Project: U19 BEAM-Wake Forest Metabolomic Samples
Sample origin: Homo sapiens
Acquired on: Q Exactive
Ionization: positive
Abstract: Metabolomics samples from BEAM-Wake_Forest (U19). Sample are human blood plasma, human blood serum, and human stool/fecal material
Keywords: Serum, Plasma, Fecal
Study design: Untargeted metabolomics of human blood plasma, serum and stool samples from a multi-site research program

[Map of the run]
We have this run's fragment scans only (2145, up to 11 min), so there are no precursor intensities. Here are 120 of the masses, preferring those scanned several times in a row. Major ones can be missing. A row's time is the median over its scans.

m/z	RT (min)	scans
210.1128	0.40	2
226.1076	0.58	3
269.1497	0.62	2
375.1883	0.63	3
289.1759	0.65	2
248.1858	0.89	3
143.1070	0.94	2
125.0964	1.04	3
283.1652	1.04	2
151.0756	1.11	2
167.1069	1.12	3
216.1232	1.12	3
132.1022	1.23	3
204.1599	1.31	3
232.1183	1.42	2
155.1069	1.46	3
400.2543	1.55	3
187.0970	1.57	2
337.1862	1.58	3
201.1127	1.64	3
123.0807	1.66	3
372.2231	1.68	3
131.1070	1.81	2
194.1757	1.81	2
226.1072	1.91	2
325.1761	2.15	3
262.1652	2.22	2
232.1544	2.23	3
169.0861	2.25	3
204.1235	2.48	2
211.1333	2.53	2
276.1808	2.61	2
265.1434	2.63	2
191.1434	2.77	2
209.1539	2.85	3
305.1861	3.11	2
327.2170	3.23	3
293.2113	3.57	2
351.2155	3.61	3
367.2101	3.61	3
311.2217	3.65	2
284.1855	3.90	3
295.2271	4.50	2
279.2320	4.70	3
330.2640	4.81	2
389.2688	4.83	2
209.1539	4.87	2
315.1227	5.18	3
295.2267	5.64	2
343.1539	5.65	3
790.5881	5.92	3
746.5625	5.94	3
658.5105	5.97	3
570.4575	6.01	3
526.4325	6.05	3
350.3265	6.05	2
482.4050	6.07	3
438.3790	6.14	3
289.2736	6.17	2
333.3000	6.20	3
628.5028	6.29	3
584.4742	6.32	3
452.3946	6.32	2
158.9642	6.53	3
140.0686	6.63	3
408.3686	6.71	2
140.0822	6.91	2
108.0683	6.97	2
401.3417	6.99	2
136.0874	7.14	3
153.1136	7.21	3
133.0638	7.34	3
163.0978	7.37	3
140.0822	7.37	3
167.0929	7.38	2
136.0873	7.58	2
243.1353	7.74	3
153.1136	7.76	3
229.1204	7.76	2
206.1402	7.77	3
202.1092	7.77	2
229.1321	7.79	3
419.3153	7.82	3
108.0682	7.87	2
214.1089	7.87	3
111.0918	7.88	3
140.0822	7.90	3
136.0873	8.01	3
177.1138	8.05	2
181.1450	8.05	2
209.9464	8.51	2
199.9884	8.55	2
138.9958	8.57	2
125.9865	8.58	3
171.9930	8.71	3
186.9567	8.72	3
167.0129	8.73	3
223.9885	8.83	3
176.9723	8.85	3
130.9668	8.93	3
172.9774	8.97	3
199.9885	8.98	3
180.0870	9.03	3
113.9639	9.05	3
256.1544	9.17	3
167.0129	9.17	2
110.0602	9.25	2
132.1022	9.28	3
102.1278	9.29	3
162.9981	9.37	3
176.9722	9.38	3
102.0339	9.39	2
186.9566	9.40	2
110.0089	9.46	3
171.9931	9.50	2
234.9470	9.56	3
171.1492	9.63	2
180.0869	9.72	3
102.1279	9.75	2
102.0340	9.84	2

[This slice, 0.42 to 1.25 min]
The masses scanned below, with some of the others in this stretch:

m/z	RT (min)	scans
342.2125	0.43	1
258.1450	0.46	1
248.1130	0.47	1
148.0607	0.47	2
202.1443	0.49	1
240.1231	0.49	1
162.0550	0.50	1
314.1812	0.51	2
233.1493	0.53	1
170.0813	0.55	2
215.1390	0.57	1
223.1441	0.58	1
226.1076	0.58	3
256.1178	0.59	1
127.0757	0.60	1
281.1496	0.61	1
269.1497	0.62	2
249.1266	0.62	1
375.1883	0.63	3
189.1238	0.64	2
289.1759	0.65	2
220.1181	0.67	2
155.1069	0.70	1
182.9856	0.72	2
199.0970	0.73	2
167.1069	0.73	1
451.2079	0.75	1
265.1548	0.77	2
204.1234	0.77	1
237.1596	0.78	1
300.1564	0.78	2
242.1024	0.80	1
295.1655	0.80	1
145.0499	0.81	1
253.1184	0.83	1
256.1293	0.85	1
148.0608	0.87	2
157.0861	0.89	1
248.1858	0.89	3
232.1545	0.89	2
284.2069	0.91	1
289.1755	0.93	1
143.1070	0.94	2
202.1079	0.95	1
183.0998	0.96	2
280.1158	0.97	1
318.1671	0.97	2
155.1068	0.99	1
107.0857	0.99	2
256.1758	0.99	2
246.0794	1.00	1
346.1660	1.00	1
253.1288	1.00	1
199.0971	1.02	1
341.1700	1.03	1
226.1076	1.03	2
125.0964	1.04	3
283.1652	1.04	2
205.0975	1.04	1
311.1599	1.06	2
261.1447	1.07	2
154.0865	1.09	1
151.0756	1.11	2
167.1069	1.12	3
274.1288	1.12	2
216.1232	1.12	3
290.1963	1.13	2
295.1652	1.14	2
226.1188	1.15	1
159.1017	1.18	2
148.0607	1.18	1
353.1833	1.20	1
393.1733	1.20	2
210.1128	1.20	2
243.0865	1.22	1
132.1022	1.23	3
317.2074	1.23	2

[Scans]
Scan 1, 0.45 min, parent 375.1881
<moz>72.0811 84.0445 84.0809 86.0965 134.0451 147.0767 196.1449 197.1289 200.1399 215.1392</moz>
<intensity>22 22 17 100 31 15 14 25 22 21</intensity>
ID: [M+H]+ of C15H26N4O7; a weak lead is Leu-Asp-Gln, CC(C)CC(N)C(=O)NC(CC(=O)O)C(=O)NC(CCC(N)=O)C(=O)O or something close to it.
Peaks:
  215.1392 C10H19N2O3+ (loss of C5H8N2O4)
  200.1399 C9H18N3O2+ (loss of C6H9NO5)
  197.1289 C10H17N2O2+ (loss of C5H10N2O5)
  196.1449 C10H18N3O+ (loss of C5H9NO6)
  147.0767 C5H11N2O3+
  134.0451 C4H8NO4+
  86.0965 C5H12N+
  84.0809 C5H10N+
  84.0445 C4H6NO+
  72.0811 C4H10N+

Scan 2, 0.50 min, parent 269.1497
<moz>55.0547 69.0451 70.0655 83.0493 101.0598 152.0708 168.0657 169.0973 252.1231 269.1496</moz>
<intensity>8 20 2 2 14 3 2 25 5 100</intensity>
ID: C13H21N2O4+; most likely C13H20N2O4 as [M+H]+. No structure assigned. This scan alone may not settle the call.
Peaks:
  269.1496 C13H21N2O4+ precursor
  252.1231 C13H18NO4+ (loss of NH3)
  169.0973 C8H13N2O2+ (loss of C5H8O2)
  168.0657 C8H10NO3+ (loss of C5H11NO)
  152.0708 C8H10NO2+ (loss of C5H11NO2)
  101.0598 C5H9O2+ (loss of C8H12N2O2)
  83.0493 C5H7O+ (loss of C8H14N2O3)
  70.0655 C4H8N+ (loss of C9H13NO4)
  69.0451 C3H5N2+
  55.0547 C4H7+

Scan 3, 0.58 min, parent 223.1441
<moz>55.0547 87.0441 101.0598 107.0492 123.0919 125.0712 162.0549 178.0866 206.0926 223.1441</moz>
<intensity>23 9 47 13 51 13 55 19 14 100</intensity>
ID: Ion formula probably C12H19N2O2+.
Peaks:
  223.1441 C12H19N2O2+ precursor
  178.0866 C10H12NO2+ (loss of C2H7N)
  125.0712 C6H9N2O+ (loss of C6H10O)
  123.0919 C7H11N2+ (loss of C5H8O2)
  107.0492 C7H7O+ (loss of C5H12N2O)
  101.0598 C5H9O2+ (loss of C7H10N2)
  87.0441 C4H7O2+ (loss of C8H12N2)
  55.0547 C4H7+ (loss of C8H12N2O2)

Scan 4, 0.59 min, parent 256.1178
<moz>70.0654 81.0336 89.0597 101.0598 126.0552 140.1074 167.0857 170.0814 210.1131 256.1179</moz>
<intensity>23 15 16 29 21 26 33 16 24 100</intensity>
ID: C12H18NO5+; most likely C12H17NO5 as [M+H]+. No structure assigned.
Peaks:
  256.1179 C12H18NO5+ precursor
  210.1131 C11H16NO3+ (loss of CH2O2)
  170.0814 C8H12NO3+ (loss of C4H6O2)
  140.1074 C8H14NO+ (loss of C4H4O4)
  126.0552 C6H8NO2+ (loss of C6H10O3)
  101.0598 C5H9O2+ (loss of C7H9NO3)
  89.0597 C4H9O2+ (loss of C8H9NO3)
  81.0336 C5H5O+ (loss of C7H13NO4)
  70.0654 C4H8N+ (loss of C8H10O5)

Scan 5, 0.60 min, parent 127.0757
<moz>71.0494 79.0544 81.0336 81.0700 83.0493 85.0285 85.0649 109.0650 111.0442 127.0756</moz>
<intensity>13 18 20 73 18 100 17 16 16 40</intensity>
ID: C7H11O2+; most likely C7H10O2 as [M+H]+. No structure assigned.
Peaks:
  127.0756 C7H11O2+ precursor
  111.0442 C6H7O2+ (loss of CH4)
  109.0650 C7H9O+ (loss of H2O)
  85.0649 C5H9O+ (loss of C2H2O)
  85.0285 C4H5O2+ (loss of C3H6)
  83.0493 C5H7O+ (loss of C2H4O)
  81.0700 C6H9+ (loss of CH2O2)
  81.0336 C5H5O+ (loss of C2H6O)
  79.0544 C6H7+ (loss of CH4O2)
  71.0494 C4H7O+ (loss of C3H4O)
Candidates for C7H10O2 [M+H]+, with the chance of each:
  2-oxohept-3-enal, CCCC=CC(=O)C=O 0.04
  5-propylfuran-3-one, CCCC1=CC(=O)CO1 0.04
  2-propylbut-2-enedial, CCCC(C=O)=CC=O 0.04
  4-oxohept-2-enal, CCCC(=O)C=CC=O 0.04
  not listed 0.84

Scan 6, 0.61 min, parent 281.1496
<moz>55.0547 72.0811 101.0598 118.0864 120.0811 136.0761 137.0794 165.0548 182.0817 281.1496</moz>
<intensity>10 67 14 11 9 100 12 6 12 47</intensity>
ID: [M+H]+ of C14H20N2O4; a weak lead is Val-Tyr, CC(C)C(N)C(=O)NC(Cc1ccc(O)cc1)C(=O)O or something close to it. Class: Carboxylic acids and derivatives.
Peaks:
  281.1496 C14H21N2O4+ precursor
  182.0817 C9H12NO3+ (loss of C5H9NO)
  165.0548 C9H9O3+ (loss of C5H12N2O)
  136.0761 C8H10NO+ (loss of C6H11NO3)
  120.0811 C8H10N+ (loss of C6H11NO4)
  118.0864 C5H12NO2+ (loss of C9H9NO2)
  101.0598 C5H9O2+ (loss of C9H12N2O2)
  72.0811 C4H10N+
  55.0547 C4H7+
Candidates for C14H20N2O4 [M+H]+, with the chance of each:
  Val-Tyr, CC(C)C(N)C(=O)NC(Cc1ccc(O)cc1)C(=O)O 0.22
  Tyrosyl-Valine, CC(C)C(NC(=O)C(N)Cc1ccc(O)cc1)C(=O)O 0.05
  not listed 0.73

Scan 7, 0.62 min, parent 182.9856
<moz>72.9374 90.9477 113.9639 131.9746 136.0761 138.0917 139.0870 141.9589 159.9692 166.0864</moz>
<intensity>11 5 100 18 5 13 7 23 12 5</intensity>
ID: Likely inorganic or metal-containing ion.

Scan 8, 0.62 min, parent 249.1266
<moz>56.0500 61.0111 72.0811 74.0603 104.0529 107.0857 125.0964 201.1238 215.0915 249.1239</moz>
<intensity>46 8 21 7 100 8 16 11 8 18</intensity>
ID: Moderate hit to met-val, CSCCC(N)C(=O)NC(C(=O)O)C(C)C; C10H20N2O3S as [M+H]+. The formula is firmer than the structure.
Peaks:
  201.1238 C9H17N2O3+ (loss of CH4S)
  104.0529 C4H10NS+ (loss of C6H11NO3)
  74.0603 C3H8NO+ (loss of C7H13NO2S)
  72.0811 C4H10N+ (loss of C6H11NO3S)
  61.0111 C2H5S+ (loss of C8H16N2O3)
  56.0500 C3H6N+ (loss of C7H15NO3S)

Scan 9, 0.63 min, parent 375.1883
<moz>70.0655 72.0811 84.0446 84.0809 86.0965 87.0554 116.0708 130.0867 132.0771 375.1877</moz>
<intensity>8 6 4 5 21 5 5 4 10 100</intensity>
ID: Ion formula probably C15H27N4O7+. This scan alone may not settle the call.
Peaks:
  375.1877 C15H27N4O7+ precursor
  132.0771 C4H10N3O2+
  130.0867 C6H12NO2+
  116.0708 C5H10NO2+
  87.0554 C3H7N2O+
  86.0965 C5H12N+
  84.0809 C5H10N+
  84.0446 C4H6NO+
  72.0811 C4H10N+
  70.0655 C4H8N+

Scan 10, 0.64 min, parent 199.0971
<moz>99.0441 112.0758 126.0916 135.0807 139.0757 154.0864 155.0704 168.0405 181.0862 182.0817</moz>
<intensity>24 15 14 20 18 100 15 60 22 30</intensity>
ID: The ion is C10H15O4+.

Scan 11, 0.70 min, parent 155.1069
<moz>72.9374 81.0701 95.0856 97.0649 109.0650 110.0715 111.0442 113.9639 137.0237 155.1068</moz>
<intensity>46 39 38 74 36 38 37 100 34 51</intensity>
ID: C9H15O2+; most likely C9H14O2 as [M+H]+. No structure assigned.
Peaks:
  155.1068 C9H15O2+ precursor
  111.0442 C6H7O2+ (loss of C3H8)
  109.0650 C7H9O+ (loss of C2H6O)
  97.0649 C6H9O+ (loss of C3H6O)
  95.0856 C7H11+ (loss of C2H4O2)
  81.0701 C6H9+ (loss of C3H6O2)

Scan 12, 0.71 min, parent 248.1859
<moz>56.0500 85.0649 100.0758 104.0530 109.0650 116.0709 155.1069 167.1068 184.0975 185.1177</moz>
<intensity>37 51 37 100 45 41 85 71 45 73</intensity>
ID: Ion formula probably C12H26NO4+.
Peaks:
  185.1177 C10H17O3+
  167.1068 C10H15O2+
  155.1069 C9H15O2+
  116.0709 C5H10NO2+ (loss of C7H16O2)
  109.0650 C7H9O+
  100.0758 C5H10NO+ (loss of C7H16O3)
  85.0649 C5H9O+ (loss of C7H17NO3)
  56.0500 C3H6N+ (loss of C9H20O4)

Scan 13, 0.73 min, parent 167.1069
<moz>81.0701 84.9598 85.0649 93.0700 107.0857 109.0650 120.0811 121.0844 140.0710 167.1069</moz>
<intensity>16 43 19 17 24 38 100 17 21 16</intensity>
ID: Neutral losses: C2H4O2 to 107.0857. Fragments with one fitting formula: 120.0811 C8H10N+, 109.0650 C7H9O+, 107.0857 C8H11+, 93.0700 C7H9+, 85.0649 C5H9O+, 81.0701 C6H9+. Often a marker: 120.0811 (phenylalanine immonium); isomers are possible.

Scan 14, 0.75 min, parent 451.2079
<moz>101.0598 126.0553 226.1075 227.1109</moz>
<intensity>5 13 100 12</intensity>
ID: The ion at 226.1075 would be the monomer if this is a proton-bound dimer. Fragments with one fitting formula: 126.0553 C6H8NO2+, 101.0598 C5H9O2+.

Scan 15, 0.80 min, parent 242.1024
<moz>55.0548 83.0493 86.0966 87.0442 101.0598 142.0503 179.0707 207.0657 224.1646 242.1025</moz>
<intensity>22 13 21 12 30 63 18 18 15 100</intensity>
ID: C11H16NO5+; most likely C11H15NO5 as [M+H]+. No structure assigned.
Peaks:
  242.1025 C11H16NO5+ precursor
  207.0657 C11H11O4+ (loss of H2O + NH3)
  179.0707 C10H11O3+ (loss of CH5NO2)
  142.0503 C6H8NO3+ (loss of C5H8O2)
  101.0598 C5H9O2+ (loss of C6H7NO3)
  87.0442 C4H7O2+ (loss of C7H9NO3)
  86.0966 C5H12N+ (loss of C6H4O5)
  83.0493 C5H7O+ (loss of C6H9NO4)
  55.0548 C4H7+ (loss of C7H9NO5)

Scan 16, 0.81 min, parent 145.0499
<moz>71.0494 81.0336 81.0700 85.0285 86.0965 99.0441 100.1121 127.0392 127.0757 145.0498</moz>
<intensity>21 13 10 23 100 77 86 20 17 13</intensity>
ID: Neutral losses: H2O to 127.0392, CH2O2 to 99.0441, C2H4O2 to 85.0285, C2H2O3 to 71.0494. Fragments with one fitting formula: 127.0392 C6H7O3+, 99.0441 C5H7O2+, 85.0285 C4H5O2+, 81.0336 C5H5O+, 71.0494 C4H7O+.

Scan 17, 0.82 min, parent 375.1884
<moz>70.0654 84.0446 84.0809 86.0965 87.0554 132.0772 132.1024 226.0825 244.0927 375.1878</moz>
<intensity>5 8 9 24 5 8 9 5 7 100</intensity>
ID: C15H27N4O7+; most likely C15H26N4O7 as [M+H]+. No structure assigned.
Peaks:
  375.1878 C15H27N4O7+ precursor
  244.0927 C9H14N3O5+ (loss of C6H13NO2)
  226.0825 C9H12N3O4+ (loss of C6H15NO3)
  132.1024 C6H14NO2+
  132.0772 C4H10N3O2+
  87.0554 C3H7N2O+
  86.0965 C5H12N+
  84.0809 C5H10N+
  84.0446 C4H6NO+
  70.0654 C4H8N+

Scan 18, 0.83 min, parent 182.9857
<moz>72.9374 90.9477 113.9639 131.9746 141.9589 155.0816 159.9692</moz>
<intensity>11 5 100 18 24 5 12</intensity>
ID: Likely inorganic or metal-containing ion.

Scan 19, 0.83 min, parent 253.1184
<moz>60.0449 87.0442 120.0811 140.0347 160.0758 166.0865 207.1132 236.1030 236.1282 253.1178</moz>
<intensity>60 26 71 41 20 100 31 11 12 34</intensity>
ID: Level 3: C12H16N2O4 | [M+H]+ | Ser-phe or isomer | NC(CO)C(=O)NC(Cc1ccccc1)C(=O)O.
Peaks:
  253.1178 C12H17N2O4+ precursor
  207.1132 C11H15N2O2+ (loss of CH2O2)
  166.0865 C9H12NO2+ (loss of C3H5NO2)
  120.0811 C8H10N+ (loss of C4H7NO4)
  60.0449 C2H6NO+ (loss of C10H11NO3)

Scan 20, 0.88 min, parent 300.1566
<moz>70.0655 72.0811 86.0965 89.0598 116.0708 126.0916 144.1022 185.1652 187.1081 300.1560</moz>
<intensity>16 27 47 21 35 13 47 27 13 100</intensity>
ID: Ion formula probably C13H22N3O5+.
Peaks:
  300.1560 C13H22N3O5+ precursor
  187.1081 C8H15N2O3+ (loss of C5H7NO2)
  185.1652 C10H21N2O+ (loss of C3HNO4)
  144.1022 C7H14NO2+ (loss of C6H8N2O3)
  126.0916 C7H12NO+ (loss of C6H10N2O4)
  116.0708 C5H10NO2+ (loss of C8H12N2O3)
  89.0598 C4H9O2+
  86.0965 C5H12N+
  72.0811 C4H10N+
  70.0655 C4H8N+

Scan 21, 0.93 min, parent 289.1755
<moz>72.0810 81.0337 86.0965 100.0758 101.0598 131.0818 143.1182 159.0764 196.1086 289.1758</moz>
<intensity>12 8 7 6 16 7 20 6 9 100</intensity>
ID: C13H25N2O5+; most likely C13H24N2O5 as [M+H]+. No structure assigned.
Peaks:
  289.1758 C13H25N2O5+ precursor
  159.0764 C6H11N2O3+ (loss of C7H14O2)
  143.1182 C7H15N2O+ (loss of C6H10O4)
  131.0818 C5H11N2O2+ (loss of C8H14O3)
  101.0598 C5H9O2+ (loss of C8H16N2O3)
  100.0758 C5H10NO+ (loss of C8H15NO4)
  86.0965 C5H12N+
  81.0337 C5H5O+
  72.0810 C4H10N+

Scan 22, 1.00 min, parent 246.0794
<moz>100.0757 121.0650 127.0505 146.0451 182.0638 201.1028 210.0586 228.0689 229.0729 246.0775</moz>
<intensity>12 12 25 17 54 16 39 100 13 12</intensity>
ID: C10H16NO4S+; most likely C10H15NO4S as [M+H]+. No structure assigned.
Peaks:
  246.0775 C10H16NO4S+ precursor
  228.0689 C10H14NO3S+ (loss of H2O)
  210.0586 C10H12NO2S+ (loss of 2 H2O)
  182.0638 C9H12NOS+ (loss of CH2O2 + H2O)
  146.0451 C5H8NO4+ (loss of C5H8S)
  121.0650 C8H9O+ (loss of C2H7NO3S)
  100.0757 C5H10NO+ (loss of C5H6O3S)
Candidates for C10H15NO4S [M+H]+, with the chance of each:
  O=C(O)CCCCC1SCC2NC(=O)OC21 0.19
  O=C(O)C(CCS)NCc1ccc(CO)o1 0.06
  not listed 0.75

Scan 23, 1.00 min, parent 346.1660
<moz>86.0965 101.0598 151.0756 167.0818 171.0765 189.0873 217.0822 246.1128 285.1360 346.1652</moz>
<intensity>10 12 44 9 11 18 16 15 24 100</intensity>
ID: Fragments with one fitting formula: 171.0765 C7H11N2O3+, 167.0818 C8H11N2O2+, 151.0756 C9H11O2+, 101.0598 C5H9O2+, 86.0965 C5H12N+. Often a marker: 86.0965 (leucine or isoleucine immonium); isomers are possible.

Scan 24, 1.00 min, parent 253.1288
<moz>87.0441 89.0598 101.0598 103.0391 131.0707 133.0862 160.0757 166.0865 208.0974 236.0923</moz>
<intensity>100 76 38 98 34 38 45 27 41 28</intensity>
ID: Ranked ion formulas (unconfirmed): C11H17N4O3+ 0.72. If right, neutral C11H16N4O3, [M+H]+. If C11H17N4O3+: peaks explained: 166.0865 C9H12NO2+, 160.0757 C10H10NO+, 131.0707 C6H11O3+, 103.0391 C4H7O3+, 101.0598 C5H9O2+, 87.0441 C4H7O2+.

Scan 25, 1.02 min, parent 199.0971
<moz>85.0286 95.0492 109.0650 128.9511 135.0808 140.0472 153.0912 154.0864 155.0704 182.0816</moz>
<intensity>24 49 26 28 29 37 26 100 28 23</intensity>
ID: C10H15O4+; most likely C10H14O4 as [M+H]+. No structure assigned.
Peaks:
  155.0704 C8H11O3+ (loss of C2H4O)
  153.0912 C9H13O2+ (loss of CH2O2)
  140.0472 C7H8O3+•
  135.0808 C9H11O+ (loss of CH2O2 + H2O)
  109.0650 C7H9O+ (loss of C3H6O3)
  95.0492 C6H7O+ (loss of C4H8O3)
  85.0286 C4H5O2+ (loss of C6H10O2)

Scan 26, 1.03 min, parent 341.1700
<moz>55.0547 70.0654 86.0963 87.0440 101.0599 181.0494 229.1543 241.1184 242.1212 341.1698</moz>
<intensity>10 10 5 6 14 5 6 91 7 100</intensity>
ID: Fragments with one fitting formula: 101.0599 C5H9O2+, 87.0440 C4H7O2+, 86.0963 C5H12N+, 70.0654 C4H8N+, 55.0547 C4H7+. Ranked ion formulas (unconfirmed): C16H25N2O6+ 0.09.

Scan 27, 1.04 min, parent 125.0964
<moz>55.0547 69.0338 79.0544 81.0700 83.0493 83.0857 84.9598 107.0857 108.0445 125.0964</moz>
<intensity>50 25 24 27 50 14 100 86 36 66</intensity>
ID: C8H13O+; most likely C8H12O as [M+H]+. No structure assigned.
Peaks:
  125.0964 C8H13O+ precursor
  107.0857 C8H11+ (loss of H2O)
  83.0857 C6H11+ (loss of C2H2O)
  83.0493 C5H7O+ (loss of C3H6)
  81.0700 C6H9+ (loss of C2H4O)
  79.0544 C6H7+ (loss of C2H6O)
  69.0338 C4H5O+ (loss of C4H8)
  55.0547 C4H7+ (loss of C4H6O)
Candidates for C8H12O [M+H]+, with the chance of each:
  3,5-Dimethyl-2-cyclohexen-1-one, CC1=CC(=O)CC(C)C1 0.04
  3,4-dimethylcyclohex-2-en-1-one, CC1=CC(=O)CCC1C 0.04
  2,5-dimethylcyclohex-2-en-1-one, CC1=CCC(C)CC1=O 0.04
  not listed 0.88

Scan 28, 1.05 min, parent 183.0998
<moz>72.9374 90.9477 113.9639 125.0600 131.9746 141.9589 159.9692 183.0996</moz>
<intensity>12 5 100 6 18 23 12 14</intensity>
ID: Ion formula probably C6H11N6O+. The call may need more than this one scan. Much of the strong signal is not assigned to this ion.

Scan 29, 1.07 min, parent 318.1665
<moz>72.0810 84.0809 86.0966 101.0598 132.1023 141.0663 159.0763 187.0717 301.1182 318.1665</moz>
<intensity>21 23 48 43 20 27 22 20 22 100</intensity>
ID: C13H24N3O6+; most likely C13H23N3O6 as [M+H]+. No structure assigned. This scan alone may not settle the call.
Peaks:
  318.1665 C13H24N3O6+ precursor
  187.0717 C7H11N2O4+ (loss of C6H13NO2)
  159.0763 C6H11N2O3+ (loss of C7H13NO3)
  141.0663 C6H9N2O2+ (loss of C7H15NO4)
  132.1023 C6H14NO2+ (loss of C7H10N2O4)
  101.0598 C5H9O2+
  86.0966 C5H12N+
  84.0809 C5H10N+
  72.0810 C4H10N+
Candidates for C13H23N3O6 [M+H]+, with the chance of each:
  Gly-Glu-Leu, CC(C)CC(NC(=O)C(CCC(=O)O)NC(=O)CN)C(=O)O 0.10
  Gly-Glu-Ile, CCC(C)C(NC(=O)C(CCC(=O)O)NC(=O)CN)C(=O)O 0.06
  not listed 0.84

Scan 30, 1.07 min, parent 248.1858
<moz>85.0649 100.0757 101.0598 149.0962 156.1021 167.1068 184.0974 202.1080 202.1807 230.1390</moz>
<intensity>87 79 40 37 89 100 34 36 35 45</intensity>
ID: Ion formula probably C12H26NO4+.
Peaks:
  202.1807 C11H24NO2+ (loss of CH2O2)
  167.1068 C10H15O2+
  149.0962 C10H13O+
  101.0598 C5H9O2+ (loss of C7H17NO2)
  100.0757 C5H10NO+ (loss of C7H16O3)
  85.0649 C5H9O+ (loss of C7H17NO3)

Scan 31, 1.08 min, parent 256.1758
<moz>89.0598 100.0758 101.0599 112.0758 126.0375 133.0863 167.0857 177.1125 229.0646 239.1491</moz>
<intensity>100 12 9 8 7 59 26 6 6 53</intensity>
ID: Likely pentaethylene glycol, OCCOCCOCCOCCOCCO or a close isomer (C10H22O6, [M+NH4]+).
Peaks:
  239.1491 C10H23O6+ (loss of NH3)
  177.1125 C8H17O4+
  133.0863 C6H13O3+
  101.0599 C5H9O2+
  89.0598 C4H9O2+
Candidates for C10H22O6 [M+NH4]+, with the chance of each:
  pentaethylene glycol, OCCOCCOCCOCCOCCO 0.42
  not listed 0.58

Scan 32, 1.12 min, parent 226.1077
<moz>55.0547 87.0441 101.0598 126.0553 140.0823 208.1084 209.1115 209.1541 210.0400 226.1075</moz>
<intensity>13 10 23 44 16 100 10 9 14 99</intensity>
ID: C11H16NO4+; most likely C11H15NO4 as [M+H]+. No structure assigned.

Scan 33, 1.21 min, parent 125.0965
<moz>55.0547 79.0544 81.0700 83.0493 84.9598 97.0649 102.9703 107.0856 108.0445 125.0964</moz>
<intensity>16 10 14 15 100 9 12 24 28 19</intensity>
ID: C8H13O+; most likely C8H12O as [M+H]+. No structure assigned. Much of the strong signal is not assigned to this ion.

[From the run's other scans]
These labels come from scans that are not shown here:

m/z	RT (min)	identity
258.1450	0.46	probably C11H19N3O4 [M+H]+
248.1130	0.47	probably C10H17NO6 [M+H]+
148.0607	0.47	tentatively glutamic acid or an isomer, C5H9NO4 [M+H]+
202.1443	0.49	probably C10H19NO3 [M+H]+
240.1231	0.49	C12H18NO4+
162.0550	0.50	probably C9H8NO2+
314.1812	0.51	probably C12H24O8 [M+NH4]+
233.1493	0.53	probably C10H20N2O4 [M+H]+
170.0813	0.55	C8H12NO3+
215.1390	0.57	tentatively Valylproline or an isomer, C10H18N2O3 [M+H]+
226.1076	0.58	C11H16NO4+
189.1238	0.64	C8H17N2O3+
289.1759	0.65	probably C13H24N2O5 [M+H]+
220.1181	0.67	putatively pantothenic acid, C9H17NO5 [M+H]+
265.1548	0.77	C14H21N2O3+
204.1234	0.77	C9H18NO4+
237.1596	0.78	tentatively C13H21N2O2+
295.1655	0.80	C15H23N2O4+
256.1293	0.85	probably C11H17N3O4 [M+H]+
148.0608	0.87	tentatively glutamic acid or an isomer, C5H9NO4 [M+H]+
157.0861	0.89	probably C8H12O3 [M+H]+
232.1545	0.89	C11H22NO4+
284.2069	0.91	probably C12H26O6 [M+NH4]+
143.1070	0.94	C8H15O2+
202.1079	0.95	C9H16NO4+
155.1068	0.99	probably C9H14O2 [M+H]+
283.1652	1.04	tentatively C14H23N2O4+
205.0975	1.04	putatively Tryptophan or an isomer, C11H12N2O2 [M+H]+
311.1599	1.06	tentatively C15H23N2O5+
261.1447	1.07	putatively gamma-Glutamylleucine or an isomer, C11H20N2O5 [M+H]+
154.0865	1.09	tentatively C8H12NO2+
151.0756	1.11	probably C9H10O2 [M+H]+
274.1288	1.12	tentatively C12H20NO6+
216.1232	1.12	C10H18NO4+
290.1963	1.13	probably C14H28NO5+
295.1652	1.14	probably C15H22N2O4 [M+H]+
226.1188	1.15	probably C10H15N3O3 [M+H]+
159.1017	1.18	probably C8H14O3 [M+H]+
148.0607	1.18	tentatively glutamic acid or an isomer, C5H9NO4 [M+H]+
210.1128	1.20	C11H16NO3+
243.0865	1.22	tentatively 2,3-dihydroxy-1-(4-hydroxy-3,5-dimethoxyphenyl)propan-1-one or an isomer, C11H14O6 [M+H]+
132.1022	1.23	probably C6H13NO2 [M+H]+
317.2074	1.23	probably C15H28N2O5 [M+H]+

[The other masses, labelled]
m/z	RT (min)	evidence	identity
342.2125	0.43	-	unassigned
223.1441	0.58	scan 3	tentatively C12H19N2O2+
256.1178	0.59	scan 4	probably C12H17NO5 [M+H]+
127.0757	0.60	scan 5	probably C7H10O2 [M+H]+
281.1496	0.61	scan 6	tentatively Val-Tyr or an isomer, C14H20N2O4 [M+H]+
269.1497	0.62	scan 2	probably C13H20N2O4 [M+H]+
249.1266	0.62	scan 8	tentatively met-val or an isomer, C10H20N2O3S [M+H]+
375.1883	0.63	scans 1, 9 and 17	tentatively Leu-Asp-Gln or an isomer, C15H26N4O7 [M+H]+
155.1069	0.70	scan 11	probably C9H14O2 [M+H]+
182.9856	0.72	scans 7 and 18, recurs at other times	probably an inorganic or metal-containing ion (perhaps background, or a peak's tail)
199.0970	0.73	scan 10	probably C10H15O4+
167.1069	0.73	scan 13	unassigned
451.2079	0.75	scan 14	unassigned
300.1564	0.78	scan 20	tentatively C13H22N3O5+
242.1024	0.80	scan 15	probably C11H15NO5 [M+H]+
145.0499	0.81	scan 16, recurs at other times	unassigned (perhaps background, or a peak's tail)
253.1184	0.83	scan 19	tentatively Ser-phe or an isomer, C12H16N2O4 [M+H]+
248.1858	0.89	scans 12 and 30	tentatively C12H26NO4+
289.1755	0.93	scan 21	probably C13H24N2O5 [M+H]+
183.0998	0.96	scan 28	tentatively C6H11N6O+ (the spectrum may be mixed)
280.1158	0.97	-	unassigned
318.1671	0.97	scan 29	probably C13H23N3O6 [M+H]+
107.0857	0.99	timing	probably [M+H-H2O]+ of the molecule that gives 125.0964 (C8H12O)
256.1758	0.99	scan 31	likely pentaethylene glycol or an isomer, C10H22O6 [M+NH4]+, usually a lab contaminant
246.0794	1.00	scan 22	probably C10H15NO4S [M+H]+
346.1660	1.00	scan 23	unassigned
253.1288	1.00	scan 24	unassigned
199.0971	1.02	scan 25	probably C10H14O4 [M+H]+
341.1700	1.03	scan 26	unassigned
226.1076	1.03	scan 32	probably C11H15NO4 [M+H]+
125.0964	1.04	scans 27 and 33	probably C8H12O [M+H]+
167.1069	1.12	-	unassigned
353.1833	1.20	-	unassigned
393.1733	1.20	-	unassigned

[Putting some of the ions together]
- At 1.04 min, 2 masses probably come from one molecule, C8H12O: 125.0964 [M+H]+ and 107.0857 [M+H-H2O]+.